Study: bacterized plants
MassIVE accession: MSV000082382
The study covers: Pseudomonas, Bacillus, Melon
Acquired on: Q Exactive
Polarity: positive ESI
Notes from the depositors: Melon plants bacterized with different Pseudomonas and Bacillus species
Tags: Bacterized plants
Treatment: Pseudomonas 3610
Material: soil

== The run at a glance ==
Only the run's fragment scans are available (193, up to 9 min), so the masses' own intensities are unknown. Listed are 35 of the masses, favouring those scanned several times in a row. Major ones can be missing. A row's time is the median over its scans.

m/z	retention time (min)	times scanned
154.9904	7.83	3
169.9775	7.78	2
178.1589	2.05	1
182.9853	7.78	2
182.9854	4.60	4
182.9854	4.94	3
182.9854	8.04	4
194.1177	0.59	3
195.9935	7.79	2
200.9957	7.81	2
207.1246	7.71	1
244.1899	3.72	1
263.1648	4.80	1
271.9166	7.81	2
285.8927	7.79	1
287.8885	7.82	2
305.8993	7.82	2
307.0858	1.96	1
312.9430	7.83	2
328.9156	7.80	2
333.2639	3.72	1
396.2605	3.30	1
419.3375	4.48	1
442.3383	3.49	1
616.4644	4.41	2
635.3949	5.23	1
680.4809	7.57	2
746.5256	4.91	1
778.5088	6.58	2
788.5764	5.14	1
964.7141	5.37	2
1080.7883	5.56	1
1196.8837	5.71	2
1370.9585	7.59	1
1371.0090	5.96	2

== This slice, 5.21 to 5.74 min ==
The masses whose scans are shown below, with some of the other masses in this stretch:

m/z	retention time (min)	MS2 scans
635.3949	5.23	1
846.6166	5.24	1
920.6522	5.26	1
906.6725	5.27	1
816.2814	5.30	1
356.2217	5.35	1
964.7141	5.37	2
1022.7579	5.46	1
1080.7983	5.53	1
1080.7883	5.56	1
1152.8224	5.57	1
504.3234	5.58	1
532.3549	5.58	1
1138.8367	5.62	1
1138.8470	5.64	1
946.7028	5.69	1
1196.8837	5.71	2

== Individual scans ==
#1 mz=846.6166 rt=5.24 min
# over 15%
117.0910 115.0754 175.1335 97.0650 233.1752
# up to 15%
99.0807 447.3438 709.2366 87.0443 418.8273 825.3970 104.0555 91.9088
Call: Best ion formula, uncertain: C42H88NO15+.
Possible structures for C42H84O15 [M+NH4]+ (probability): CC(O)COC(C)COC(C)COC(C)COC(C)COC(C)COC(C)COC(C)COC(C)COC(C)COC(C)COC(C)COC(C)COCC1CO1 (in silico) (0.15) | other (0.85)
Peak assignments: 97.0650 = C6H9O+ | 99.0807 = C6H11O+ | 115.0754 = C6H11O2+ | 117.0910 = C6H13O2+ | 175.1335 = C9H19O3+ | 233.1752 = C12H25O4+

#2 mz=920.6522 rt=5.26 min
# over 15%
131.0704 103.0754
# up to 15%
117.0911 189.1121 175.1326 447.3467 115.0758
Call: Best ion formula, uncertain: C45H94NO17+.
Possible structures for C45H90O17 [M+NH4]+ (probability): CC(O)COC(C)COC(C)COC(C)COC(C)COC(C)COC(C)COC(C)COC(C)COC(C)COC(C)COC(C)COC(C)COC(C)COC(C)C(=O)O (in silico) (0.12) | CC(O)COC(C)COC(C)COC(C)COC(C)COC(C)COC(C)COC(C)COC(C)COC(C)COC(C)COC(C)COC(C)COC(C)COCCC(=O)O (0.05) | other (0.83)
Peak assignments: 103.0754 = C5H11O2+ | 117.0911 = C6H13O2+ | 131.0704 = C6H11O3+ | 189.1121 = C9H17O4+

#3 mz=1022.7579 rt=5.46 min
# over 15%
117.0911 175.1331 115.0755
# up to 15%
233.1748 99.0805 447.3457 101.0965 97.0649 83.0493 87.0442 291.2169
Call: Tentatively CC(O)COC(C)COC(C)COC(C)COC(C)COC(C)COC(C)COC(C)COC(C)COC(C)COC(C)COC(C)COC(C)COC(C)COC(C)COC(C)COC(C)CO (C51H104O18, [M+NH4]+).
Possible structures for C51H104O18 [M+NH4]+ (probability): CC(O)COC(C)COC(C)COC(C)COC(C)COC(C)COC(C)COC(C)COC(C)COC(C)COC(C)COC(C)COC(C)COC(C)COC(C)COC(C)COC(C)CO (0.61) | other (0.39)
Peak assignments: 83.0493 = C5H7O+ | 87.0442 = C4H7O2+ | 97.0649 = C6H9O+ | 99.0805 = C6H11O+ | 101.0965 = C6H13O+ | 115.0755 = C6H11O2+ | 117.0911 = C6H13O2+ | 175.1331 = C9H19O3+ | 233.1748 = C12H25O4+ | 447.3457 = C28H47O4+

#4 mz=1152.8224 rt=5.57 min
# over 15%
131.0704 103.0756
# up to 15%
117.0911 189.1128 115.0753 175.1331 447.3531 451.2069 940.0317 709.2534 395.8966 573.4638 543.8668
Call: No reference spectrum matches. No formula scored well. Fragments with one fitting formula: 131.0704 C6H11O3+, 117.0911 C6H13O2+, 103.0756 C5H11O2+.

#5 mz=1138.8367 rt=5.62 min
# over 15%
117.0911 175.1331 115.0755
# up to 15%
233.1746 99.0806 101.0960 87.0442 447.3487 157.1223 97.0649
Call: Tentatively CC(O)COC(C)COC(C)COC(C)COC(C)COC(C)COC(C)COC(C)COC(C)COC(C)COC(C)COC(C)COC(C)COC(C)COC(C)COC(C)COC(C)COC(C)COC(C)CO (C57H116O20, [M+NH4]+).
Possible structures for C57H116O20 [M+NH4]+ (probability): CC(O)COC(C)COC(C)COC(C)COC(C)COC(C)COC(C)COC(C)COC(C)COC(C)COC(C)COC(C)COC(C)COC(C)COC(C)COC(C)COC(C)COC(C)COC(C)CO (0.62) | other (0.38)
Peak assignments: 87.0442 = C4H7O2+ | 99.0806 = C6H11O+ | 101.0960 = C6H13O+ | 115.0755 = C6H11O2+ | 117.0911 = C6H13O2+ | 157.1223 = C9H17O2+ | 175.1331 = C9H19O3+ | 233.1746 = C12H25O4+ | 447.3487 = C28H47O4+

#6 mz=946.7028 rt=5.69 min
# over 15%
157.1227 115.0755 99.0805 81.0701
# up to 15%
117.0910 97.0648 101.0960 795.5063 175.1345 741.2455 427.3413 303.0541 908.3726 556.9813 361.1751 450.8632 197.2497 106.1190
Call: Best ion formula, uncertain: C48H100NO16+.
Possible structures for C48H96O16 [M+NH4]+ (probability): C=CCOCC(C)OCC(C)OCC(C)OCC(C)OCC(C)OCC(C)OCC(C)OCC(C)OCC(C)OCC(C)OCC(C)OCC(C)OCC(C)OCC(C)OCC(C)O (in silico) (0.10) | C=CCOC(C)COC(C)COC(C)COC(C)COC(C)COC(C)COC(C)COC(C)COC(C)COC(C)COC(C)COC(C)COC(C)COC(C)COC(C)CO (in silico) (0.04) | other (0.86)
Peak assignments: 81.0701 = C6H9+ | 97.0648 = C6H9O+ | 99.0805 = C6H11O+ | 101.0960 = C6H13O+ | 115.0755 = C6H11O2+ | 117.0910 = C6H13O2+ | 157.1227 = C9H17O2+ | 427.3413 = C25H47O5+

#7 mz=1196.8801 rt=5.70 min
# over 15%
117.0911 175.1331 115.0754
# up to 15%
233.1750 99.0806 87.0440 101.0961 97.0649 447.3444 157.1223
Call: Tentatively CC(O)COC(C)COC(C)COC(C)COC(C)COC(C)COC(C)COC(C)COC(C)COC(C)COC(C)COC(C)COC(C)COC(C)COC(C)COC(C)COC(C)COC(C)COC(C)COC(C)CO (C60H122O21, [M+NH4]+).
Possible structures for C60H122O21 [M+NH4]+ (probability): CC(O)COC(C)COC(C)COC(C)COC(C)COC(C)COC(C)COC(C)COC(C)COC(C)COC(C)COC(C)COC(C)COC(C)COC(C)COC(C)COC(C)COC(C)COC(C)COC(C)CO (0.66) | other (0.34)
Peak assignments: 87.0440 = C4H7O2+ | 97.0649 = C6H9O+ | 99.0806 = C6H11O+ | 101.0961 = C6H13O+ | 115.0754 = C6H11O2+ | 117.0911 = C6H13O2+ | 175.1331 = C9H19O3+ | 233.1750 = C12H25O4+

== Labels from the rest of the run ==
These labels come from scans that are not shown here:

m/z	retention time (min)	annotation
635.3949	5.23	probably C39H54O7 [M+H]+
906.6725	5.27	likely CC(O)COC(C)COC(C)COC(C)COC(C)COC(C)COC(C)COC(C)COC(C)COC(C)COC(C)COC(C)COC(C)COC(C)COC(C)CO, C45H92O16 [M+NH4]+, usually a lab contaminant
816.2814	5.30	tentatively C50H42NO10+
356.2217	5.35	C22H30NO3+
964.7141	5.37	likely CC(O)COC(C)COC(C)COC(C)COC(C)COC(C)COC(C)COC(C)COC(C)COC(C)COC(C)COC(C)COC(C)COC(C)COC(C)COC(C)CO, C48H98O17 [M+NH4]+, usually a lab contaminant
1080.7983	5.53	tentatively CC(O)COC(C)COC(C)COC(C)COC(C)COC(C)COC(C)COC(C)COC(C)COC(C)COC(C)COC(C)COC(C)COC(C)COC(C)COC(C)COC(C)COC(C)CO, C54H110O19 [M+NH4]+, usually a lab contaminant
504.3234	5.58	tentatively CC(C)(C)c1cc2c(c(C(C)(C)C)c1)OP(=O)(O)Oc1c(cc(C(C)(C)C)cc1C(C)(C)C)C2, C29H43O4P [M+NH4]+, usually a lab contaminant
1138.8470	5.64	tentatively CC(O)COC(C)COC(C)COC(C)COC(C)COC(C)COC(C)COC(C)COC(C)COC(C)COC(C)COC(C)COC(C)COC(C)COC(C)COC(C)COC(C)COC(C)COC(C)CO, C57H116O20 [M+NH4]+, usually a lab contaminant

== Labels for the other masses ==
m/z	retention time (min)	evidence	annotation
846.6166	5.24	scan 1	tentatively C42H88NO15+
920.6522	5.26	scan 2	tentatively C45H94NO17+
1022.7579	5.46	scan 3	tentatively CC(O)COC(C)COC(C)COC(C)COC(C)COC(C)COC(C)COC(C)COC(C)COC(C)COC(C)COC(C)COC(C)COC(C)COC(C)COC(C)COC(C)CO, C51H104O18 [M+NH4]+, usually a lab contaminant
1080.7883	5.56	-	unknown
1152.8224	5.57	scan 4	unknown
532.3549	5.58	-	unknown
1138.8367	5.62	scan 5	tentatively CC(O)COC(C)COC(C)COC(C)COC(C)COC(C)COC(C)COC(C)COC(C)COC(C)COC(C)COC(C)COC(C)COC(C)COC(C)COC(C)COC(C)COC(C)COC(C)CO, C57H116O20 [M+NH4]+, usually a lab contaminant
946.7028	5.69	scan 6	tentatively C48H100NO16+
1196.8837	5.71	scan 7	tentatively CC(O)COC(C)COC(C)COC(C)COC(C)COC(C)COC(C)COC(C)COC(C)COC(C)COC(C)COC(C)COC(C)COC(C)COC(C)COC(C)COC(C)COC(C)COC(C)COC(C)CO, C60H122O21 [M+NH4]+, usually a lab contaminant